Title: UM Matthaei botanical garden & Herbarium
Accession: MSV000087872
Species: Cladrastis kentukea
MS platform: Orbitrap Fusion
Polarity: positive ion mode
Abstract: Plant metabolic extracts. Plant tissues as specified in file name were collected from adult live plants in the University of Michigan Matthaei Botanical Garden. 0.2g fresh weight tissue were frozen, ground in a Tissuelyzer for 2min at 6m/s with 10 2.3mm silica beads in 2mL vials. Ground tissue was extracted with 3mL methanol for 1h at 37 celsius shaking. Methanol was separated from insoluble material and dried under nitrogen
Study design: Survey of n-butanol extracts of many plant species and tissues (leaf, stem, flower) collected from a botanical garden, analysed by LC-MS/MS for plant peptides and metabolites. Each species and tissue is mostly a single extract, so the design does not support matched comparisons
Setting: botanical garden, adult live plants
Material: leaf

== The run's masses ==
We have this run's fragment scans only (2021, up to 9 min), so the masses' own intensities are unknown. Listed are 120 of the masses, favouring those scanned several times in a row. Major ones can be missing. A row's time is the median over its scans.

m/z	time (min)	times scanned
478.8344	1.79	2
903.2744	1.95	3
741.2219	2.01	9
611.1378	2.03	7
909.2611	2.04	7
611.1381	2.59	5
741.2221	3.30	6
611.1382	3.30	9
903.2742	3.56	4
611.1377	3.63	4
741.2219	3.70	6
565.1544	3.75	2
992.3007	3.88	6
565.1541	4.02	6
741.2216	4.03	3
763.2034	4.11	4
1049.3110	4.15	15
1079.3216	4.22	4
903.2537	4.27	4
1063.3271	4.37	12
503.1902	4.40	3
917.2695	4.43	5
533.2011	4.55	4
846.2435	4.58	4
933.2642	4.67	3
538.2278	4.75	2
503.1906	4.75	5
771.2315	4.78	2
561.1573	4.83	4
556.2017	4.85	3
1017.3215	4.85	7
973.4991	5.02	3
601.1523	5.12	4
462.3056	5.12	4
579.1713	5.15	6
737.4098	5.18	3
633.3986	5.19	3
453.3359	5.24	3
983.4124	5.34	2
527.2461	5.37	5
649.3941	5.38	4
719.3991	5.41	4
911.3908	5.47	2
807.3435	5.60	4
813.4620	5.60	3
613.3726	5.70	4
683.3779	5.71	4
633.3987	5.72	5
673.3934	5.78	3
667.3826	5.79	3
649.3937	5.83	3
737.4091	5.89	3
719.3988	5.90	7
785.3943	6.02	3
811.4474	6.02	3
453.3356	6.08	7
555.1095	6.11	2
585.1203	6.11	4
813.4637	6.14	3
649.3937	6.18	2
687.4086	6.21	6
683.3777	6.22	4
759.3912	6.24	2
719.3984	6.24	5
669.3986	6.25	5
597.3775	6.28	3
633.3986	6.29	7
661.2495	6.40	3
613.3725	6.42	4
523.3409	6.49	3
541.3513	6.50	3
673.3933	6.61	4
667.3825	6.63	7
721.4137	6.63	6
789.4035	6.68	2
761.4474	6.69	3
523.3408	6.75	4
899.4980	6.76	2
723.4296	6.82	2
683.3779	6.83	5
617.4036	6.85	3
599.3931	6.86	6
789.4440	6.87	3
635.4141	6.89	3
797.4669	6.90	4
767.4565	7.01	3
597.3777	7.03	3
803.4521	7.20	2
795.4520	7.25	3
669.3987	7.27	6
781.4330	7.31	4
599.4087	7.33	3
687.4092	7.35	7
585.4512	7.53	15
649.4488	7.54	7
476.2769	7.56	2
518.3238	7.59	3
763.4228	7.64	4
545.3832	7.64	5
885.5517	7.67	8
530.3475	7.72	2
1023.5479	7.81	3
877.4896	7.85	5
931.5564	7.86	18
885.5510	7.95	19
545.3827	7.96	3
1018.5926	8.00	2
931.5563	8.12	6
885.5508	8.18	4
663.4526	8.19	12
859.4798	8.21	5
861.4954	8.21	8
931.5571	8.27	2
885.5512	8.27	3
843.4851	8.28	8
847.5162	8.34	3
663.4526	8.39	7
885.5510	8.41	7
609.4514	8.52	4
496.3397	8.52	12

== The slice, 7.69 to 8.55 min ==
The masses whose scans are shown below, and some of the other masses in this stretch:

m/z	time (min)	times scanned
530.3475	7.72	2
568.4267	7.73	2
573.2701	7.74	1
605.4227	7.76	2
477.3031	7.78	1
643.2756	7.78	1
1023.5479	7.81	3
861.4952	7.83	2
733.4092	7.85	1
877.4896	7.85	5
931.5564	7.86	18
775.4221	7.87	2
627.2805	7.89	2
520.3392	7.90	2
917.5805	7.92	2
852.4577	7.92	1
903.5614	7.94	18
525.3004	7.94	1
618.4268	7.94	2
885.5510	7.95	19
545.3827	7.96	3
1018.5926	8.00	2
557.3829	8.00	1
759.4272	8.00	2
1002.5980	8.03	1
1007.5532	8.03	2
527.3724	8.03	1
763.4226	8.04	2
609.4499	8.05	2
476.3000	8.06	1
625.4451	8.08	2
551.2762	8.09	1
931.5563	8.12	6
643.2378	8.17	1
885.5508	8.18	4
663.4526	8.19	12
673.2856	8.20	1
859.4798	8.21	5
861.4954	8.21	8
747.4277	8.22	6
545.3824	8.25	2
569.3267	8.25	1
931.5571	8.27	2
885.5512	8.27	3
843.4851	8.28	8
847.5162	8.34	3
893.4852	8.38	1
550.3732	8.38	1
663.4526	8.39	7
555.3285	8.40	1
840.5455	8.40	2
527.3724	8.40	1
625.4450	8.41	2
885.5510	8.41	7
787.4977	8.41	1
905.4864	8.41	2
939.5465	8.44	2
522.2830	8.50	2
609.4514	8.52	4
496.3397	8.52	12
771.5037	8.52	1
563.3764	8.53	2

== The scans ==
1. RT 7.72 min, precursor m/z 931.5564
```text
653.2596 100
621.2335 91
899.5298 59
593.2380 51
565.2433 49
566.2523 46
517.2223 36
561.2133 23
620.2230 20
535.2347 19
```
Ion formula probably C56H75N4O8+. (p = 0.54).
Structure candidates for C56H74N4O8 [M+H]+, most likely first:
  C=CC1=C(C)C2=NC1=CC1=NC(=C(CC)C1=CO)C=C1N=C3C(=C1C)C(=O)OC(OC)(C(=O)OC)C3=C1NC(=C2)C(C)C1CCC(=O)OCC=C(C)CCCC(C)CCCC(C)CCCC(C)C, p=0.16
  C=CC1=C(C)C2=NC1=CC1=NC(=C(CC)C1=CO)C=C1N=C(C(C(=O)OC)=C1C)C(C(=O)C(=O)OC)=C1NC(=C2)C(C)C1CCC(=O)OCC=C(C)CCCC(C)CCCC(C)CCCC(C)C, p=0.13
  other, p=0.71
Assigned peaks:
  899.5298: C55H71N4O7+ (loss of CH4O)
  653.2596: C36H37N4O8+
  621.2335: C35H33N4O7+
  593.2380: C34H33N4O6+
  566.2523: C35H36NO6+
  565.2433: C33H33N4O5+
  561.2133: C33H29N4O5+

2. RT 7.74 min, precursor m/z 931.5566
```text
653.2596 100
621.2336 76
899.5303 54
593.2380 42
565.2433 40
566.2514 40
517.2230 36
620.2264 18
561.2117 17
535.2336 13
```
Ion formula probably C56H75N4O8+. (p = 0.54).
Structure candidates for C56H74N4O8 [M+H]+, most likely first:
  C=CC1=C(C)C2=NC1=CC1=NC(=C(CC)C1=CO)C=C1N=C3C(=C1C)C(=O)OC(OC)(C(=O)OC)C3=C1NC(=C2)C(C)C1CCC(=O)OCC=C(C)CCCC(C)CCCC(C)CCCC(C)C, p=0.16
  C=CC1=C(C)C2=NC1=CC1=NC(=C(CC)C1=CO)C=C1N=C(C(C(=O)OC)=C1C)C(C(=O)C(=O)OC)=C1NC(=C2)C(C)C1CCC(=O)OCC=C(C)CCCC(C)CCCC(C)CCCC(C)C, p=0.13
  other, p=0.71
Assigned peaks:
  899.5303: C55H71N4O7+ (loss of CH4O)
  653.2596: C36H37N4O8+
  621.2336: C35H33N4O7+
  620.2264: C37H34NO8+
  593.2380: C34H33N4O6+
  565.2433: C33H33N4O5+
  561.2117: C33H29N4O5+

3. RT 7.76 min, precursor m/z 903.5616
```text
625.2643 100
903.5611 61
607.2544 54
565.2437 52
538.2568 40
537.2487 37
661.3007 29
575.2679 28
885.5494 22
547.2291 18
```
[M+H]+ of C55H74N4O7; a weak lead is C=Cc1c(C)c2cc3nc(c4c5nc(cc6[nH]c(cc1[nH]2)c(C)c6CC)C(C)=C5C(=O)OC4(O)C(=O)OC)C(CCC(=O)OCC=C(C)CCCC(C)CCCC(C)CCCC(C)C)C3C or something close to it. (p = 0.59).
Assigned peaks:
  903.5611: C55H75N4O7+ precursor
  885.5494: C55H73N4O6+ (loss of H2O)
  661.3007: C39H41N4O6+
  625.2643: C35H37N4O7+
  607.2544: C35H35N4O6+
  575.2679: C37H37NO5+•
  565.2437: C33H33N4O5+
  547.2291: C30H33N3O7+•
  537.2487: C32H33N4O4+

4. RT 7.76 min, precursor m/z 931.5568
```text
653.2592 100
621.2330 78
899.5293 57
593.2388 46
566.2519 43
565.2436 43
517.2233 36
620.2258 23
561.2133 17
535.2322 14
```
Ion formula probably C56H75N4O8+. (p = 0.54).
Structure candidates for C56H74N4O8 [M+H]+, most likely first:
  C=CC1=C(C)C2=NC1=CC1=NC(=C(CC)C1=CO)C=C1N=C3C(=C1C)C(=O)OC(OC)(C(=O)OC)C3=C1NC(=C2)C(C)C1CCC(=O)OCC=C(C)CCCC(C)CCCC(C)CCCC(C)C, p=0.16
  C=CC1=C(C)C2=NC1=CC1=NC(=C(CC)C1=CO)C=C1N=C(C(C(=O)OC)=C1C)C(C(=O)C(=O)OC)=C1NC(=C2)C(C)C1CCC(=O)OCC=C(C)CCCC(C)CCCC(C)CCCC(C)C, p=0.13
  other, p=0.71
Assigned peaks:
  899.5293: C55H71N4O7+ (loss of CH4O)
  653.2592: C36H37N4O8+
  621.2330: C35H33N4O7+
  620.2258: C37H34NO8+
  593.2388: C34H33N4O6+
  565.2436: C33H33N4O5+
  561.2133: C33H29N4O5+

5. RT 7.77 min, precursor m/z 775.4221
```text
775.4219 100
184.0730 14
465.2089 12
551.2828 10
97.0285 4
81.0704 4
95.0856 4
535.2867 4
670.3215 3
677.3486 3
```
Low-mass fragments fit 97.0285 C5H5O2+, 95.0856 C7H11+, 81.0704 C6H9+.

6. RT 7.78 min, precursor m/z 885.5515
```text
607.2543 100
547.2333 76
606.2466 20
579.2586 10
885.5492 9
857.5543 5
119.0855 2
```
[M+H]+ of C55H72N4O6; a weak lead is Pheophytin-b, C=Cc1c(C)c2cc3nc(c4c5[nH]c(cc6nc(cc1[nH]2)C(C=O)=C6CC)c(C)c5C(=O)C4C(=O)OC)C(CCC(=O)OCC=C(C)CCCC(C)CCCC(C)CCCC(C)C)C3C or something close to it. (p = 0.67). Likely class: Tetrapyrroles and derivatives.
Assigned peaks:
  885.5492: C55H73N4O6+ precursor
  857.5543: C54H73N4O5+ (loss of CO)
  607.2543: C35H35N4O6+
  606.2466: C35H34N4O6+•
  579.2586: C34H35N4O5+
  547.2333: C33H31N4O4+

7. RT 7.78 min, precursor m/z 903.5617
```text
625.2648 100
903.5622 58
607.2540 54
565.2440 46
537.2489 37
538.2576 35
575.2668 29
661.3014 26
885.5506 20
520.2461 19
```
[M+H]+ of C55H74N4O7; a weak lead is C=Cc1c(C)c2cc3nc(c4c5nc(cc6[nH]c(cc1[nH]2)c(C)c6CC)C(C)=C5C(=O)OC4(O)C(=O)OC)C(CCC(=O)OCC=C(C)CCCC(C)CCCC(C)CCCC(C)C)C3C or something close to it. (p = 0.59).
Assigned peaks:
  903.5622: C55H75N4O7+ precursor
  885.5506: C55H73N4O6+ (loss of H2O)
  661.3014: C39H41N4O6+
  625.2648: C35H37N4O7+
  607.2540: C35H35N4O6+
  565.2440: C33H33N4O5+
  538.2576: C34H36NO5+
  537.2489: C32H33N4O4+

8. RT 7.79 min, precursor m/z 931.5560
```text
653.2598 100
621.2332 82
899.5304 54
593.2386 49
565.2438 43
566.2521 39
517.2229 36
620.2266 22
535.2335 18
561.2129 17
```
Ion formula probably C56H75N4O8+. (p = 0.54).
Structure candidates for C56H74N4O8 [M+H]+, most likely first:
  C=CC1=C(C)C2=NC1=CC1=NC(=C(CC)C1=CO)C=C1N=C3C(=C1C)C(=O)OC(OC)(C(=O)OC)C3=C1NC(=C2)C(C)C1CCC(=O)OCC=C(C)CCCC(C)CCCC(C)CCCC(C)C, p=0.16
  C=CC1=C(C)C2=NC1=CC1=NC(=C(CC)C1=CO)C=C1N=C(C(C(=O)OC)=C1C)C(C(=O)C(=O)OC)=C1NC(=C2)C(C)C1CCC(=O)OCC=C(C)CCCC(C)CCCC(C)CCCC(C)C, p=0.13
  other, p=0.71
Assigned peaks:
  899.5304: C55H71N4O7+ (loss of CH4O)
  653.2598: C36H37N4O8+
  621.2332: C35H33N4O7+
  620.2266: C37H34NO8+
  593.2386: C34H33N4O6+
  566.2521: C35H36NO6+
  565.2438: C33H33N4O5+
  561.2129: C33H29N4O5+

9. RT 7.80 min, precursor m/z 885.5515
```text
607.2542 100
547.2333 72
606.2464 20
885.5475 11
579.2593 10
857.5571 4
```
[M+H]+ of C55H72N4O6; a weak lead is Pheophytin-b, C=Cc1c(C)c2cc3nc(c4c5[nH]c(cc6nc(cc1[nH]2)C(C=O)=C6CC)c(C)c5C(=O)C4C(=O)OC)C(CCC(=O)OCC=C(C)CCCC(C)CCCC(C)CCCC(C)C)C3C or something close to it. (p = 0.67). Likely class: Tetrapyrroles and derivatives.
Assigned peaks:
  885.5475: C55H73N4O6+ precursor
  607.2542: C35H35N4O6+
  606.2464: C35H34N4O6+•
  579.2593: C34H35N4O5+
  547.2333: C33H31N4O4+

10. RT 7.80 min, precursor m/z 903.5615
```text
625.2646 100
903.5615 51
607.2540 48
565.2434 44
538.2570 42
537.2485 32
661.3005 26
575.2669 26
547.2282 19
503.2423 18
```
[M+H]+ of C55H74N4O7; a weak lead is C=Cc1c(C)c2cc3nc(c4c5nc(cc6[nH]c(cc1[nH]2)c(C)c6CC)C(C)=C5C(=O)OC4(O)C(=O)OC)C(CCC(=O)OCC=C(C)CCCC(C)CCCC(C)CCCC(C)C)C3C or something close to it. (p = 0.59).
Assigned peaks:
  903.5615: C55H75N4O7+ precursor
  661.3005: C39H41N4O6+
  625.2646: C35H37N4O7+
  607.2540: C35H35N4O6+
  565.2434: C33H33N4O5+
  537.2485: C32H33N4O4+

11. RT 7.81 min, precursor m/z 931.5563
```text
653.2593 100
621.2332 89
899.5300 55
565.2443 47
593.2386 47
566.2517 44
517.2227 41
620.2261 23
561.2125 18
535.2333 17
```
Ion formula probably C56H75N4O8+. (p = 0.54).
Structure candidates for C56H74N4O8 [M+H]+, most likely first:
  C=CC1=C(C)C2=NC1=CC1=NC(=C(CC)C1=CO)C=C1N=C3C(=C1C)C(=O)OC(OC)(C(=O)OC)C3=C1NC(=C2)C(C)C1CCC(=O)OCC=C(C)CCCC(C)CCCC(C)CCCC(C)C, p=0.16
  C=CC1=C(C)C2=NC1=CC1=NC(=C(CC)C1=CO)C=C1N=C(C(C(=O)OC)=C1C)C(C(=O)C(=O)OC)=C1NC(=C2)C(C)C1CCC(=O)OCC=C(C)CCCC(C)CCCC(C)CCCC(C)C, p=0.13
  other, p=0.71
Assigned peaks:
  899.5300: C55H71N4O7+ (loss of CH4O)
  653.2593: C36H37N4O8+
  621.2332: C35H33N4O7+
  620.2261: C37H34NO8+
  593.2386: C34H33N4O6+
  565.2443: C33H33N4O5+
  561.2125: C33H29N4O5+

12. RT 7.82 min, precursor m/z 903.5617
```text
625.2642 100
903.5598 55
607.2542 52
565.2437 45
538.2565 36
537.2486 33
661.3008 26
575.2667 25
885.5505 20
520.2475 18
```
[M+H]+ of C55H74N4O7; a weak lead is C=Cc1c(C)c2cc3nc(c4c5nc(cc6[nH]c(cc1[nH]2)c(C)c6CC)C(C)=C5C(=O)OC4(O)C(=O)OC)C(CCC(=O)OCC=C(C)CCCC(C)CCCC(C)CCCC(C)C)C3C or something close to it. (p = 0.59).
Assigned peaks:
  903.5598: C55H75N4O7+ precursor
  885.5505: C55H73N4O6+ (loss of H2O)
  661.3008: C39H41N4O6+
  625.2642: C35H37N4O7+
  607.2542: C35H35N4O6+
  565.2437: C33H33N4O5+
  537.2486: C32H33N4O4+
  520.2475: C34H34NO4+

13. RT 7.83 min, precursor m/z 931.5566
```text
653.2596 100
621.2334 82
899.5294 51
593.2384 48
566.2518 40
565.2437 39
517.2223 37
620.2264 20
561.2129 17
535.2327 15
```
Ion formula probably C56H75N4O8+. (p = 0.54).
Structure candidates for C56H74N4O8 [M+H]+, most likely first:
  C=CC1=C(C)C2=NC1=CC1=NC(=C(CC)C1=CO)C=C1N=C3C(=C1C)C(=O)OC(OC)(C(=O)OC)C3=C1NC(=C2)C(C)C1CCC(=O)OCC=C(C)CCCC(C)CCCC(C)CCCC(C)C, p=0.16
  C=CC1=C(C)C2=NC1=CC1=NC(=C(CC)C1=CO)C=C1N=C(C(C(=O)OC)=C1C)C(C(=O)C(=O)OC)=C1NC(=C2)C(C)C1CCC(=O)OCC=C(C)CCCC(C)CCCC(C)CCCC(C)C, p=0.13
  other, p=0.71
Assigned peaks:
  899.5294: C55H71N4O7+ (loss of CH4O)
  653.2596: C36H37N4O8+
  621.2334: C35H33N4O7+
  620.2264: C37H34NO8+
  593.2384: C34H33N4O6+
  565.2437: C33H33N4O5+
  561.2129: C33H29N4O5+

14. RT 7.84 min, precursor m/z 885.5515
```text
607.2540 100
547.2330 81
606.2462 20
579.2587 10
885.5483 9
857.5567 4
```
[M+H]+ of C55H72N4O6; a weak lead is Pheophytin-b, C=Cc1c(C)c2cc3nc(c4c5[nH]c(cc6nc(cc1[nH]2)C(C=O)=C6CC)c(C)c5C(=O)C4C(=O)OC)C(CCC(=O)OCC=C(C)CCCC(C)CCCC(C)CCCC(C)C)C3C or something close to it. (p = 0.67). Likely class: Tetrapyrroles and derivatives.
Assigned peaks:
  885.5483: C55H73N4O6+ precursor
  857.5567: C54H73N4O5+ (loss of CO)
  607.2540: C35H35N4O6+
  606.2462: C35H34N4O6+•
  579.2587: C34H35N4O5+
  547.2330: C33H31N4O4+

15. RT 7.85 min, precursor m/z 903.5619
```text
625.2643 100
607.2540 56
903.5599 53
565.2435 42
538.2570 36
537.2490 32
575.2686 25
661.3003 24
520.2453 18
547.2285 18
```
[M+H]+ of C55H74N4O7; a weak lead is C=Cc1c(C)c2cc3nc(c4c5nc(cc6[nH]c(cc1[nH]2)c(C)c6CC)C(C)=C5C(=O)OC4(O)C(=O)OC)C(CCC(=O)OCC=C(C)CCCC(C)CCCC(C)CCCC(C)C)C3C or something close to it. (p = 0.59).
Assigned peaks:
  903.5599: C55H75N4O7+ precursor
  661.3003: C39H41N4O6+
  625.2643: C35H37N4O7+
  607.2540: C35H35N4O6+
  575.2686: C37H37NO5+•
  565.2435: C33H33N4O5+
  547.2285: C30H33N3O7+•
  537.2490: C32H33N4O4+

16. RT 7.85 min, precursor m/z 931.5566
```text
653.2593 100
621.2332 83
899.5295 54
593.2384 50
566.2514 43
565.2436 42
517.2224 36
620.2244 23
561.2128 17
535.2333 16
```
Ion formula probably C56H75N4O8+. (p = 0.54).
Structure candidates for C56H74N4O8 [M+H]+, most likely first:
  C=CC1=C(C)C2=NC1=CC1=NC(=C(CC)C1=CO)C=C1N=C3C(=C1C)C(=O)OC(OC)(C(=O)OC)C3=C1NC(=C2)C(C)C1CCC(=O)OCC=C(C)CCCC(C)CCCC(C)CCCC(C)C, p=0.16
  C=CC1=C(C)C2=NC1=CC1=NC(=C(CC)C1=CO)C=C1N=C(C(C(=O)OC)=C1C)C(C(=O)C(=O)OC)=C1NC(=C2)C(C)C1CCC(=O)OCC=C(C)CCCC(C)CCCC(C)CCCC(C)C, p=0.13
  other, p=0.71
Assigned peaks:
  899.5295: C55H71N4O7+ (loss of CH4O)
  653.2593: C36H37N4O8+
  621.2332: C35H33N4O7+
  620.2244: C35H32N4O7+•
  593.2384: C34H33N4O6+
  565.2436: C33H33N4O5+
  561.2128: C33H29N4O5+

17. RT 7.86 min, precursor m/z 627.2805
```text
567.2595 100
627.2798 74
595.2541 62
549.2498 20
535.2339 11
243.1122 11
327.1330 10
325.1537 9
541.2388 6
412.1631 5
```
Ion C35H39N4O7+, likely [M+H]+ of C35H38N4O7; structure open. (p = 0.94). Likely class: Tetrapyrroles and derivatives.
Structure candidates for C35H38N4O7 [M+H]+, most likely first:
  C=CC1=C(C)C(=CC2=NC(=C3c4[nH]c(Cc5[nH]c(C=O)c(C)c5CC)c(C)c4C(=O)C3C(=O)OC)C(CCC(=O)O)C2C)NC1=O, p=0.15
  CCC1c2cc3[nH]c4c(c3C)C(=O)C(O)(C(=O)OC)c4c3nc(cc4[nH]c(cc(n2)C1C)c(C(C)=O)c4C)C(C)C3CCC(=O)O, p=0.03
  other, p=0.82
Assigned peaks:
  627.2798: C35H39N4O7+ precursor
  595.2541: C34H35N4O6+ (loss of CH4O)
  567.2595: C33H35N4O5+ (loss of C2H4O2)
  549.2498: C33H33N4O4+ (loss of C2H6O3)
  535.2339: C32H31N4O4+ (loss of C3H8O3)
  327.1330: C18H19N2O4+
  325.1537: C19H21N2O3+
  243.1122: C14H15N2O2+

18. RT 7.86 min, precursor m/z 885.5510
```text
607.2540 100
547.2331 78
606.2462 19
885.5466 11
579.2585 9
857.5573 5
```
[M+H]+ of C55H72N4O6; a weak lead is Pheophytin-b, C=Cc1c(C)c2cc3nc(c4c5[nH]c(cc6nc(cc1[nH]2)C(C=O)=C6CC)c(C)c5C(=O)C4C(=O)OC)C(CCC(=O)OCC=C(C)CCCC(C)CCCC(C)CCCC(C)C)C3C or something close to it. (p = 0.67). Likely class: Tetrapyrroles and derivatives.
Assigned peaks:
  885.5466: C55H73N4O6+ precursor
  857.5573: C54H73N4O5+ (loss of CO)
  607.2540: C35H35N4O6+
  606.2462: C35H34N4O6+•
  579.2585: C34H35N4O5+
  547.2331: C33H31N4O4+

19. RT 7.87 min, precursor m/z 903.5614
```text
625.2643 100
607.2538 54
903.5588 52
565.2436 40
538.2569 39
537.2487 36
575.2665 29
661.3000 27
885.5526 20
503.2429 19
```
[M+H]+ of C55H74N4O7; a weak lead is C=Cc1c(C)c2cc3nc(c4c5nc(cc6[nH]c(cc1[nH]2)c(C)c6CC)C(C)=C5C(=O)OC4(O)C(=O)OC)C(CCC(=O)OCC=C(C)CCCC(C)CCCC(C)CCCC(C)C)C3C or something close to it. (p = 0.59).
Assigned peaks:
  903.5588: C55H75N4O7+ precursor
  885.5526: C55H73N4O6+ (loss of H2O)
  661.3000: C39H41N4O6+
  625.2643: C35H37N4O7+
  607.2538: C35H35N4O6+
  565.2436: C33H33N4O5+
  537.2487: C32H33N4O4+

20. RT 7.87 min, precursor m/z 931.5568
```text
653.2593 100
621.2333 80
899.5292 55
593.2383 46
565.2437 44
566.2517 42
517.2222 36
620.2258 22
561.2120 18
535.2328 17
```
Ion formula probably C56H75N4O8+. (p = 0.54).
Structure candidates for C56H74N4O8 [M+H]+, most likely first:
  C=CC1=C(C)C2=NC1=CC1=NC(=C(CC)C1=CO)C=C1N=C3C(=C1C)C(=O)OC(OC)(C(=O)OC)C3=C1NC(=C2)C(C)C1CCC(=O)OCC=C(C)CCCC(C)CCCC(C)CCCC(C)C, p=0.16
  C=CC1=C(C)C2=NC1=CC1=NC(=C(CC)C1=CO)C=C1N=C(C(C(=O)OC)=C1C)C(C(=O)C(=O)OC)=C1NC(=C2)C(C)C1CCC(=O)OCC=C(C)CCCC(C)CCCC(C)CCCC(C)C, p=0.13
  other, p=0.71
Assigned peaks:
  899.5292: C55H71N4O7+ (loss of CH4O)
  653.2593: C36H37N4O8+
  621.2333: C35H33N4O7+
  620.2258: C37H34NO8+
  593.2383: C34H33N4O6+
  565.2437: C33H33N4O5+
  561.2120: C33H29N4O5+

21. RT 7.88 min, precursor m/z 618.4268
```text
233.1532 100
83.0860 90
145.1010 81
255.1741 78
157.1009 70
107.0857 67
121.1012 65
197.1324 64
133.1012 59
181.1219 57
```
Low-mass fragments fit 157.1009 C12H13+, 145.1010 C11H13+, 133.1012 C10H13+, 107.0857 C8H11+, 83.0860 C6H11+. Formula candidates: C36H61NO5P+, score 0.25.

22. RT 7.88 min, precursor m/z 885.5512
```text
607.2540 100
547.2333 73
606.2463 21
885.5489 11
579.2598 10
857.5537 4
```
[M+H]+ of C55H72N4O6; a weak lead is Pheophytin-b, C=Cc1c(C)c2cc3nc(c4c5[nH]c(cc6nc(cc1[nH]2)C(C=O)=C6CC)c(C)c5C(=O)C4C(=O)OC)C(CCC(=O)OCC=C(C)CCCC(C)CCCC(C)CCCC(C)C)C3C or something close to it. (p = 0.67). Likely class: Tetrapyrroles and derivatives.
Assigned peaks:
  885.5489: C55H73N4O6+ precursor
  857.5537: C54H73N4O5+ (loss of CO)
  607.2540: C35H35N4O6+
  606.2463: C35H34N4O6+•
  579.2598: C34H35N4O5+
  547.2333: C33H31N4O4+

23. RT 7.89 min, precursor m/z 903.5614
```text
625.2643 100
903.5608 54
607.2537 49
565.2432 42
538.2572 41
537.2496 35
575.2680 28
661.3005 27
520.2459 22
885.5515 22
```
[M+H]+ of C55H74N4O7; a weak lead is C=Cc1c(C)c2cc3nc(c4c5nc(cc6[nH]c(cc1[nH]2)c(C)c6CC)C(C)=C5C(=O)OC4(O)C(=O)OC)C(CCC(=O)OCC=C(C)CCCC(C)CCCC(C)CCCC(C)C)C3C or something close to it. (p = 0.59).
Assigned peaks:
  903.5608: C55H75N4O7+ precursor
  885.5515: C55H73N4O6+ (loss of H2O)
  661.3005: C39H41N4O6+
  625.2643: C35H37N4O7+
  607.2537: C35H35N4O6+
  575.2680: C37H37NO5+•
  565.2432: C33H33N4O5+
  538.2572: C34H36NO5+
  537.2496: C32H33N4O4+

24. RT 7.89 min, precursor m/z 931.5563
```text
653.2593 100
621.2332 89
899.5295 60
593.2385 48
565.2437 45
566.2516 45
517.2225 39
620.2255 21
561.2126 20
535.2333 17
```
Ion formula probably C56H75N4O8+. (p = 0.54).
Structure candidates for C56H74N4O8 [M+H]+, most likely first:
  C=CC1=C(C)C2=NC1=CC1=NC(=C(CC)C1=CO)C=C1N=C3C(=C1C)C(=O)OC(OC)(C(=O)OC)C3=C1NC(=C2)C(C)C1CCC(=O)OCC=C(C)CCCC(C)CCCC(C)CCCC(C)C, p=0.16
  C=CC1=C(C)C2=NC1=CC1=NC(=C(CC)C1=CO)C=C1N=C(C(C(=O)OC)=C1C)C(C(=O)C(=O)OC)=C1NC(=C2)C(C)C1CCC(=O)OCC=C(C)CCCC(C)CCCC(C)CCCC(C)C, p=0.13
  other, p=0.71
Assigned peaks:
  899.5295: C55H71N4O7+ (loss of CH4O)
  653.2593: C36H37N4O8+
  621.2332: C35H33N4O7+
  620.2255: C37H34NO8+
  593.2385: C34H33N4O6+
  565.2437: C33H33N4O5+
  561.2126: C33H29N4O5+

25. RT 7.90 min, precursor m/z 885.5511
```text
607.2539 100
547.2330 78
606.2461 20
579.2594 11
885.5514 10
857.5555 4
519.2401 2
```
[M+H]+ of C55H72N4O6; a weak lead is Pheophytin-b, C=Cc1c(C)c2cc3nc(c4c5[nH]c(cc6nc(cc1[nH]2)C(C=O)=C6CC)c(C)c5C(=O)C4C(=O)OC)C(CCC(=O)OCC=C(C)CCCC(C)CCCC(C)CCCC(C)C)C3C or something close to it. (p = 0.67). Likely class: Tetrapyrroles and derivatives.
Assigned peaks:
  885.5514: C55H73N4O6+ precursor
  607.2539: C35H35N4O6+
  606.2461: C35H34N4O6+•
  579.2594: C34H35N4O5+
  547.2330: C33H31N4O4+

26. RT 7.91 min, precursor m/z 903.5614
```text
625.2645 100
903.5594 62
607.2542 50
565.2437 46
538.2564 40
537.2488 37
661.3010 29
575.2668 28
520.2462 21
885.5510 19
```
[M+H]+ of C55H74N4O7; a weak lead is C=Cc1c(C)c2cc3nc(c4c5nc(cc6[nH]c(cc1[nH]2)c(C)c6CC)C(C)=C5C(=O)OC4(O)C(=O)OC)C(CCC(=O)OCC=C(C)CCCC(C)CCCC(C)CCCC(C)C)C3C or something close to it. (p = 0.59).
Assigned peaks:
  903.5594: C55H75N4O7+ precursor
  885.5510: C55H73N4O6+ (loss of H2O)
  661.3010: C39H41N4O6+
  625.2645: C35H37N4O7+
  607.2542: C35H35N4O6+
  565.2437: C33H33N4O5+
  537.2488: C32H33N4O4+

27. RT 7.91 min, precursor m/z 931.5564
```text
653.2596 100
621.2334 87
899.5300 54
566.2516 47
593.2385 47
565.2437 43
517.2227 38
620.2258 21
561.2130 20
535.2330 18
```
Ion formula probably C56H75N4O8+. (p = 0.54).
Structure candidates for C56H74N4O8 [M+H]+, most likely first:
  C=CC1=C(C)C2=NC1=CC1=NC(=C(CC)C1=CO)C=C1N=C3C(=C1C)C(=O)OC(OC)(C(=O)OC)C3=C1NC(=C2)C(C)C1CCC(=O)OCC=C(C)CCCC(C)CCCC(C)CCCC(C)C, p=0.16
  C=CC1=C(C)C2=NC1=CC1=NC(=C(CC)C1=CO)C=C1N=C(C(C(=O)OC)=C1C)C(C(=O)C(=O)OC)=C1NC(=C2)C(C)C1CCC(=O)OCC=C(C)CCCC(C)CCCC(C)CCCC(C)C, p=0.13
  other, p=0.71
Assigned peaks:
  899.5300: C55H71N4O7+ (loss of CH4O)
  653.2596: C36H37N4O8+
  621.2334: C35H33N4O7+
  620.2258: C37H34NO8+
  593.2385: C34H33N4O6+
  565.2437: C33H33N4O5+
  561.2130: C33H29N4O5+

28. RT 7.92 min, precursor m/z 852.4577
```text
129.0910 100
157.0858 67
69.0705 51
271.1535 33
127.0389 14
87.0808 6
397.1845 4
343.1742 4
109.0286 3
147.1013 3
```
Low-mass fragments fit 157.0858 C8H13O3+, 129.0910 C7H13O2+, 127.0389 C6H7O3+, 87.0808 C5H11O+, 69.0705 C5H9+.

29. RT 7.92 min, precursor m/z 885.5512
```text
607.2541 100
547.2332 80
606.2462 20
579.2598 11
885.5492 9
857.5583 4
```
[M+H]+ of C55H72N4O6; a weak lead is Pheophytin-b, C=Cc1c(C)c2cc3nc(c4c5[nH]c(cc6nc(cc1[nH]2)C(C=O)=C6CC)c(C)c5C(=O)C4C(=O)OC)C(CCC(=O)OCC=C(C)CCCC(C)CCCC(C)CCCC(C)C)C3C or something close to it. (p = 0.67). Likely class: Tetrapyrroles and derivatives.
Assigned peaks:
  885.5492: C55H73N4O6+ precursor
  607.2541: C35H35N4O6+
  606.2462: C35H34N4O6+•
  579.2598: C34H35N4O5+
  547.2332: C33H31N4O4+

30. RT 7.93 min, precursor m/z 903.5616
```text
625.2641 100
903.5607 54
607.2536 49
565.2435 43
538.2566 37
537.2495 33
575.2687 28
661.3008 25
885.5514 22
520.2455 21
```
[M+H]+ of C55H74N4O7; a weak lead is C=Cc1c(C)c2cc3nc(c4c5nc(cc6[nH]c(cc1[nH]2)c(C)c6CC)C(C)=C5C(=O)OC4(O)C(=O)OC)C(CCC(=O)OCC=C(C)CCCC(C)CCCC(C)CCCC(C)C)C3C or something close to it. (p = 0.59).
Assigned peaks:
  903.5607: C55H75N4O7+ precursor
  885.5514: C55H73N4O6+ (loss of H2O)
  661.3008: C39H41N4O6+
  625.2641: C35H37N4O7+
  607.2536: C35H35N4O6+
  575.2687: C37H37NO5+•
  565.2435: C33H33N4O5+
  537.2495: C32H33N4O4+

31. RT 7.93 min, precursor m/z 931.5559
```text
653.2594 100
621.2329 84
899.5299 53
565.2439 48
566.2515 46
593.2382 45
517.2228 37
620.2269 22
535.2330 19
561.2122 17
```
Ion formula probably C56H75N4O8+. (p = 0.54).
Structure candidates for C56H74N4O8 [M+H]+, most likely first:
  C=CC1=C(C)C2=NC1=CC1=NC(=C(CC)C1=CO)C=C1N=C3C(=C1C)C(=O)OC(OC)(C(=O)OC)C3=C1NC(=C2)C(C)C1CCC(=O)OCC=C(C)CCCC(C)CCCC(C)CCCC(C)C, p=0.16
  C=CC1=C(C)C2=NC1=CC1=NC(=C(CC)C1=CO)C=C1N=C(C(C(=O)OC)=C1C)C(C(=O)C(=O)OC)=C1NC(=C2)C(C)C1CCC(=O)OCC=C(C)CCCC(C)CCCC(C)CCCC(C)C, p=0.13
  other, p=0.71
Assigned peaks:
  899.5299: C55H71N4O7+ (loss of CH4O)
  653.2594: C36H37N4O8+
  621.2329: C35H33N4O7+
  620.2269: C37H34NO8+
  593.2382: C34H33N4O6+
  565.2439: C33H33N4O5+
  561.2122: C33H29N4O5+

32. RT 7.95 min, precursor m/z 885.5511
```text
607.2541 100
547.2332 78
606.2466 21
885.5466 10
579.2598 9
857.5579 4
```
[M+H]+ of C55H72N4O6; a weak lead is Pheophytin-b, C=Cc1c(C)c2cc3nc(c4c5[nH]c(cc6nc(cc1[nH]2)C(C=O)=C6CC)c(C)c5C(=O)C4C(=O)OC)C(CCC(=O)OCC=C(C)CCCC(C)CCCC(C)CCCC(C)C)C3C or something close to it. (p = 0.67). Likely class: Tetrapyrroles and derivatives.
Assigned peaks:
  885.5466: C55H73N4O6+ precursor
  857.5579: C54H73N4O5+ (loss of CO)
  607.2541: C35H35N4O6+
  606.2466: C35H34N4O6+•
  579.2598: C34H35N4O5+
  547.2332: C33H31N4O4+

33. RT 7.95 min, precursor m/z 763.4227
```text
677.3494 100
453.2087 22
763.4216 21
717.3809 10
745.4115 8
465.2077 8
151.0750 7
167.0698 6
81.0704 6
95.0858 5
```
Ion formula probably C39H64NaO13+. (p = 0.58).
Assigned peaks:
  763.4216: C39H64NaO13+ precursor
  745.4115: C39H62NaO12+ (loss of H2O)
  717.3809: C37H58NaO12+ (loss of C2H6O)
  677.3494: C34H54NaO12+ (loss of C5H10O)
  465.2077: C22H34NaO9+
  453.2087: C21H34NaO9+
  167.0698: C9H11O3+
  151.0750: C9H11O2+
  95.0858: C7H11+
  81.0704: C6H9+

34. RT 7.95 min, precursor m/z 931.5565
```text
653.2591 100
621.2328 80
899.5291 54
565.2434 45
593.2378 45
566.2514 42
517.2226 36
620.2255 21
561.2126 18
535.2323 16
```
Ion formula probably C56H75N4O8+. (p = 0.54).
Structure candidates for C56H74N4O8 [M+H]+, most likely first:
  C=CC1=C(C)C2=NC1=CC1=NC(=C(CC)C1=CO)C=C1N=C3C(=C1C)C(=O)OC(OC)(C(=O)OC)C3=C1NC(=C2)C(C)C1CCC(=O)OCC=C(C)CCCC(C)CCCC(C)CCCC(C)C, p=0.16
  C=CC1=C(C)C2=NC1=CC1=NC(=C(CC)C1=CO)C=C1N=C(C(C(=O)OC)=C1C)C(C(=O)C(=O)OC)=C1NC(=C2)C(C)C1CCC(=O)OCC=C(C)CCCC(C)CCCC(C)CCCC(C)C, p=0.13
  other, p=0.71
Assigned peaks:
  899.5291: C55H71N4O7+ (loss of CH4O)
  653.2591: C36H37N4O8+
  621.2328: C35H33N4O7+
  620.2255: C37H34NO8+
  593.2378: C34H33N4O6+
  565.2434: C33H33N4O5+
  561.2126: C33H29N4O5+

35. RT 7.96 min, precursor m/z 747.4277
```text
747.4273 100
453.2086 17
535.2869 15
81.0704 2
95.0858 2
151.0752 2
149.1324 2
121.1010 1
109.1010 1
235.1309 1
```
Ion formula probably C39H64NaO12+. This ion alone may not settle the call. (p = 0.68).
Assigned peaks:
  747.4273: C39H64NaO12+ precursor
  535.2869: C27H44NaO9+
  453.2086: C21H34NaO9+
  235.1309: C12H20NaO3+
  151.0752: C9H11O2+
  149.1324: C11H17+
  109.1010: C8H13+
  95.0858: C7H11+
  81.0704: C6H9+

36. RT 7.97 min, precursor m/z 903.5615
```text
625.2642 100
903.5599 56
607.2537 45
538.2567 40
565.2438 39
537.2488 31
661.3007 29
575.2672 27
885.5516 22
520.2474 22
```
[M+H]+ of C55H74N4O7; a weak lead is C=Cc1c(C)c2cc3nc(c4c5nc(cc6[nH]c(cc1[nH]2)c(C)c6CC)C(C)=C5C(=O)OC4(O)C(=O)OC)C(CCC(=O)OCC=C(C)CCCC(C)CCCC(C)CCCC(C)C)C3C or something close to it. (p = 0.59).
Assigned peaks:
  903.5599: C55H75N4O7+ precursor
  885.5516: C55H73N4O6+ (loss of H2O)
  661.3007: C39H41N4O6+
  625.2642: C35H37N4O7+
  607.2537: C35H35N4O6+
  565.2438: C33H33N4O5+
  537.2488: C32H33N4O4+
  520.2474: C34H34NO4+

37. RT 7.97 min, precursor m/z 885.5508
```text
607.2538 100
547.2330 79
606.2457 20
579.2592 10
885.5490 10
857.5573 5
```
[M+H]+ of C55H72N4O6; a weak lead is Pheophytin-b, C=Cc1c(C)c2cc3nc(c4c5[nH]c(cc6nc(cc1[nH]2)C(C=O)=C6CC)c(C)c5C(=O)C4C(=O)OC)C(CCC(=O)OCC=C(C)CCCC(C)CCCC(C)CCCC(C)C)C3C or something close to it. (p = 0.67). Likely class: Tetrapyrroles and derivatives.
Assigned peaks:
  885.5490: C55H73N4O6+ precursor
  857.5573: C54H73N4O5+ (loss of CO)
  607.2538: C35H35N4O6+
  606.2457: C35H34N4O6+•
  579.2592: C34H35N4O5+
  547.2330: C33H31N4O4+

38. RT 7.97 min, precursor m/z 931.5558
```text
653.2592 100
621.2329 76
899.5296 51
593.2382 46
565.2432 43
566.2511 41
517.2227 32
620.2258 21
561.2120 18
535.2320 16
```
Ion formula probably C56H75N4O8+. (p = 0.54).
Structure candidates for C56H74N4O8 [M+H]+, most likely first:
  C=CC1=C(C)C2=NC1=CC1=NC(=C(CC)C1=CO)C=C1N=C3C(=C1C)C(=O)OC(OC)(C(=O)OC)C3=C1NC(=C2)C(C)C1CCC(=O)OCC=C(C)CCCC(C)CCCC(C)CCCC(C)C, p=0.16
  C=CC1=C(C)C2=NC1=CC1=NC(=C(CC)C1=CO)C=C1N=C(C(C(=O)OC)=C1C)C(C(=O)C(=O)OC)=C1NC(=C2)C(C)C1CCC(=O)OCC=C(C)CCCC(C)CCCC(C)CCCC(C)C, p=0.13
  other, p=0.71
Assigned peaks:
  899.5296: C55H71N4O7+ (loss of CH4O)
  653.2592: C36H37N4O8+
  621.2329: C35H33N4O7+
  620.2258: C37H34NO8+
  593.2382: C34H33N4O6+
  565.2432: C33H33N4O5+
  561.2120: C33H29N4O5+

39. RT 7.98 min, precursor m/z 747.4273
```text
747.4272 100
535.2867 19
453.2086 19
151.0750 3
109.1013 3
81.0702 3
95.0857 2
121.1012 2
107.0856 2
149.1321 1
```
Ion formula probably C39H64NaO12+. This ion alone may not settle the call. (p = 0.64).
Assigned peaks:
  747.4272: C39H64NaO12+ precursor
  535.2867: C27H44NaO9+
  453.2086: C21H34NaO9+
  151.0750: C9H11O2+
  149.1321: C11H17+
  109.1013: C8H13+
  107.0856: C8H11+
  95.0857: C7H11+
  81.0702: C6H9+

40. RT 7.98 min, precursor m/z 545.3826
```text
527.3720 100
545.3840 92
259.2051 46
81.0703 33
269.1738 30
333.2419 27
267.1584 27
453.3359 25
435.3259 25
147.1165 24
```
Ion formula probably C33H53O6+. A better scan would help confirm this. (p = 0.81).
Assigned peaks:
  545.3840: C33H53O6+ precursor
  527.3720: C33H51O5+ (loss of H2O)
  453.3359: C30H45O3+ (loss of C3H8O3)
  435.3259: C30H43O2+
  333.2419: C21H33O3+
  269.1738: C15H25O4+
  267.1584: C15H23O4+
  259.2051: C18H27O+
  147.1165: C11H15+
  81.0703: C6H9+

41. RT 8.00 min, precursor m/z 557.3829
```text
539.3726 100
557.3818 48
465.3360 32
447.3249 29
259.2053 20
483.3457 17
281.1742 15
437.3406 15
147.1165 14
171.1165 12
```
The ion is C34H53O6+. (p = 0.98).
Assigned peaks:
  557.3818: C34H53O6+ precursor
  539.3726: C34H51O5+ (loss of H2O)
  483.3457: C31H47O4+ (loss of C3H6O2)
  465.3360: C31H45O3+ (loss of C3H8O3)
  447.3249: C31H43O2+
  437.3406: C30H45O2+ (loss of C4H8O4)
  281.1742: C16H25O4+
  259.2053: C18H27O+
  171.1165: C13H15+
  147.1165: C11H15+

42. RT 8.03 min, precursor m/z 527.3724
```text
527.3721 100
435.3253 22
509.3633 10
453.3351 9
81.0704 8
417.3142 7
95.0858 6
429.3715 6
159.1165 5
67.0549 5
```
The ion is C33H51O5+. (p = 0.97).
Assigned peaks:
  527.3721: C33H51O5+ precursor
  509.3633: C33H49O4+ (loss of H2O)
  453.3351: C30H45O3+ (loss of C3H6O2)
  435.3253: C30H43O2+ (loss of C3H8O3)
  429.3715: C29H49O2+ (loss of C4H2O3)
  417.3142: C30H41O+
  159.1165: C12H15+
  95.0858: C7H11+
  81.0704: C6H9+
  67.0549: C5H7+

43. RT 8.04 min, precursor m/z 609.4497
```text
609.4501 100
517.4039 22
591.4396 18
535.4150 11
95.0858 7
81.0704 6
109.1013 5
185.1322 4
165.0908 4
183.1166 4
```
Ion formula probably C39H61O5+. (p = 0.79).
Assigned peaks:
  609.4501: C39H61O5+ precursor
  591.4396: C39H59O4+ (loss of H2O)
  535.4150: C36H55O3+ (loss of C3H6O2)
  517.4039: C36H53O2+ (loss of C3H8O3)
  185.1322: C14H17+
  183.1166: C14H15+
  165.0908: C10H13O2+
  109.1013: C8H13+
  95.0858: C7H11+
  81.0704: C6H9+

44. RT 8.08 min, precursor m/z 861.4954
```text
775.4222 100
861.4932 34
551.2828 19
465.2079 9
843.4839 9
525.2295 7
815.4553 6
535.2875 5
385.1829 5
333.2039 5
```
Ion formula probably C45H74NaO14+. (p = 0.53).
Assigned peaks:
  861.4932: C45H74NaO14+ precursor
  843.4839: C45H72NaO13+ (loss of H2O)
  815.4553: C43H68NaO13+ (loss of C2H6O)
  775.4222: C40H64NaO13+ (loss of C5H10O)
  525.2295: C24H38NaO11+
  385.1829: C17H30NaO8+
  333.2039: C18H30NaO4+

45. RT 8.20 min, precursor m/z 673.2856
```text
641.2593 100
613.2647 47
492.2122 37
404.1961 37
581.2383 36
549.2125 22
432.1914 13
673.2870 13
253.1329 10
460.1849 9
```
Ion C36H41N4O9+, likely [M+H]+ of C36H40N4O9; structure open. (p = 0.98). Likely class: Tetrapyrroles and derivatives.
Assigned peaks:
  673.2870: C36H41N4O9+ precursor
  641.2593: C35H37N4O8+ (loss of CH4O)
  613.2647: C34H37N4O7+ (loss of C2H4O2)
  581.2383: C33H33N4O6+ (loss of C3H8O3)
  549.2125: C31H33O9+ (loss of C5H8N4)
  492.2122: C27H30N3O6+ (loss of C9H11NO3)
  460.1849: C26H26N3O5+
  432.1914: C25H26N3O4+
  404.1961: C24H26N3O3+
  253.1329: C16H17N2O+

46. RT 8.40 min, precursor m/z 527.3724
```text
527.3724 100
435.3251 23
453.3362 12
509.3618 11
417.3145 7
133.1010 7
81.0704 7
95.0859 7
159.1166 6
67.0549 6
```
The ion is C33H51O5+. (p = 0.97).
Assigned peaks:
  527.3724: C33H51O5+ precursor
  509.3618: C33H49O4+ (loss of H2O)
  453.3362: C30H45O3+ (loss of C3H6O2)
  435.3251: C30H43O2+ (loss of C3H8O3)
  417.3145: C30H41O+
  159.1166: C12H15+
  133.1010: C10H13+
  95.0859: C7H11+
  81.0704: C6H9+
  67.0549: C5H7+

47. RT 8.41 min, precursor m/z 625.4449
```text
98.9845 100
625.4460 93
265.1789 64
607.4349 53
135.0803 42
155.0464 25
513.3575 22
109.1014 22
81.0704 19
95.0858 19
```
Losses from the precursor: H2O to 607.4349. Low-mass fragments fit 135.0803 C9H11O+, 109.1014 C8H13+, 95.0858 C7H11+, 81.0704 C6H9+. Formula candidates: C37H62NaO6+, score 0.18.

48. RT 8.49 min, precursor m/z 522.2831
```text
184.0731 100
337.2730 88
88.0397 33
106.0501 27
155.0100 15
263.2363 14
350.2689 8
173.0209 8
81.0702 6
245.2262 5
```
Likely the lipid LPS 18:2 (C24H44NO9P, [M+H]+). (p = 0.80).
Assigned peaks:
  350.2689: C21H36NO3+ (loss of C3H9O6P)
  337.2730: C21H37O3+ (loss of C3H8NO6P)
  263.2363: C18H31O+
  245.2262: C18H29+
  184.0731: C5H15NO4P+
  173.0209: C3H10O6P+
  155.0100: C3H8O5P+
  106.0501: C3H8NO3+
  88.0397: C3H6NO2+
  81.0702: C6H9+

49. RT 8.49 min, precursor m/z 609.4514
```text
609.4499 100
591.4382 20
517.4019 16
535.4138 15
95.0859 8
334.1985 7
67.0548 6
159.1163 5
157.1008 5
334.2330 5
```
Ion formula probably C39H61O5+. (p = 0.82).
Assigned peaks:
  609.4499: C39H61O5+ precursor
  591.4382: C39H59O4+ (loss of H2O)
  535.4138: C36H55O3+ (loss of C3H6O2)
  517.4019: C36H53O2+ (loss of C3H8O3)
  159.1163: C12H15+
  157.1008: C12H13+
  95.0859: C7H11+
  67.0548: C5H7+

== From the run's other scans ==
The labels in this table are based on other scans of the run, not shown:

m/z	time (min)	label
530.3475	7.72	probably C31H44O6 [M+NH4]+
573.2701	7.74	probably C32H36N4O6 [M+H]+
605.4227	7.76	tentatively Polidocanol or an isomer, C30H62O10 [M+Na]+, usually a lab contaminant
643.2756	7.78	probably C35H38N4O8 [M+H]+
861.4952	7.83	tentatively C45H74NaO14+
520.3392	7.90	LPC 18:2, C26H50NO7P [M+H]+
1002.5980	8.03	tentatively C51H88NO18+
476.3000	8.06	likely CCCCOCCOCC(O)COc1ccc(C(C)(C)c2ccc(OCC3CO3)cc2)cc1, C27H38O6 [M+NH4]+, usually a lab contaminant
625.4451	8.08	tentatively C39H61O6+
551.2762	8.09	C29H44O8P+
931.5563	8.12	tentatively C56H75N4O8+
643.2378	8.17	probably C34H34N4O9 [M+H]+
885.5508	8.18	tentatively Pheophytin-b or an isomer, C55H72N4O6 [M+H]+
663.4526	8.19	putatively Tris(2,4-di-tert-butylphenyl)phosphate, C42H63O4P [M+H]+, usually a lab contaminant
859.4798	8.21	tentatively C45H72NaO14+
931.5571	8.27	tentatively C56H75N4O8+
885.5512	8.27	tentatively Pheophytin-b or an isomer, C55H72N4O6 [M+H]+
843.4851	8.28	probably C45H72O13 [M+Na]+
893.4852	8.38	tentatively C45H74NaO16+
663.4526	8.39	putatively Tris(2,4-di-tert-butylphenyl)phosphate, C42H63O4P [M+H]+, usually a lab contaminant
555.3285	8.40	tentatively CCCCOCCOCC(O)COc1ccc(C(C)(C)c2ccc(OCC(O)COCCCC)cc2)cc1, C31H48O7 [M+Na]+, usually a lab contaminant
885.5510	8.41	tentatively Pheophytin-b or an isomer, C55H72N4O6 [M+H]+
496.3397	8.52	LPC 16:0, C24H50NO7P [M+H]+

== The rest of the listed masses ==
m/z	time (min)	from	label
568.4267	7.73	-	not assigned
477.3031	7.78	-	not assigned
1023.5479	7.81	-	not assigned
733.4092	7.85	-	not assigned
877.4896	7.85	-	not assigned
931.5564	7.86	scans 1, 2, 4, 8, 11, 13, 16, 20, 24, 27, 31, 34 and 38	tentatively C56H75N4O8+
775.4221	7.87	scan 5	not assigned
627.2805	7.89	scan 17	probably C35H38N4O7 [M+H]+
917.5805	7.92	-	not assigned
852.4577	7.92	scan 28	not assigned
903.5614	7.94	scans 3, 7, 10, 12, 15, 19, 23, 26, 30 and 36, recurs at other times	tentatively C=Cc1c(C)c2cc3nc(c4c5nc(cc6[nH]c(cc1[nH]2)c(C)c6CC)C(C)=C5C(=O)OC4(O)C(=O)OC)C(CCC(=O)OCC=C(C)CCCC(C)CCCC(C)CCCC(C)C)C3C or an isomer, C55H74N4O7 [M+H]+ (perhaps background, or a peak's tail)
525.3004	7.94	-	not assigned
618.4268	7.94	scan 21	not assigned
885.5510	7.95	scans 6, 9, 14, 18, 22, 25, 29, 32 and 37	tentatively Pheophytin-b or an isomer, C55H72N4O6 [M+H]+
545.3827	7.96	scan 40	tentatively C33H53O6+
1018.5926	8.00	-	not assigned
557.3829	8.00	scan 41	C34H53O6+
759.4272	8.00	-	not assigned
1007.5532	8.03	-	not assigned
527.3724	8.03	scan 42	C33H51O5+
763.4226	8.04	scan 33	tentatively C39H64NaO13+
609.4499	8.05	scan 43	tentatively C39H61O5+
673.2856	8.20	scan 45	probably C36H40N4O9 [M+H]+
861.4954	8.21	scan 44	tentatively C45H74NaO14+
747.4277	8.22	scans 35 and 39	tentatively C39H64NaO12+
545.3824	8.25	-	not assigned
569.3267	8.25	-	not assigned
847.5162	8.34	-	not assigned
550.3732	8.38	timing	probably [M+NH4]+ of the molecule that gives 555.3285 (C31H48O7), usually a lab contaminant
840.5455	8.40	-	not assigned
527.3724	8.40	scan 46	C33H51O5+
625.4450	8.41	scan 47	not assigned
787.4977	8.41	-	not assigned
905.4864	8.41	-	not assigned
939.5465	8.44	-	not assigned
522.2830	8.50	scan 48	likely LPS 18:2, C24H44NO9P [M+H]+
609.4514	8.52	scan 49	tentatively C39H61O5+
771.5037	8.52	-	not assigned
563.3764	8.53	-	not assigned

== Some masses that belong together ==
- At 8.40 min, 2 masses probably come from one molecule, tentatively CCCCOCCOCC(O)COc1ccc(C(C)(C)c2ccc(OCC(O)COCCCC)cc2)cc1 (C31H48O7), usually a lab contaminant: 555.3285 [M+Na]+ and 550.3732 [M+NH4]+.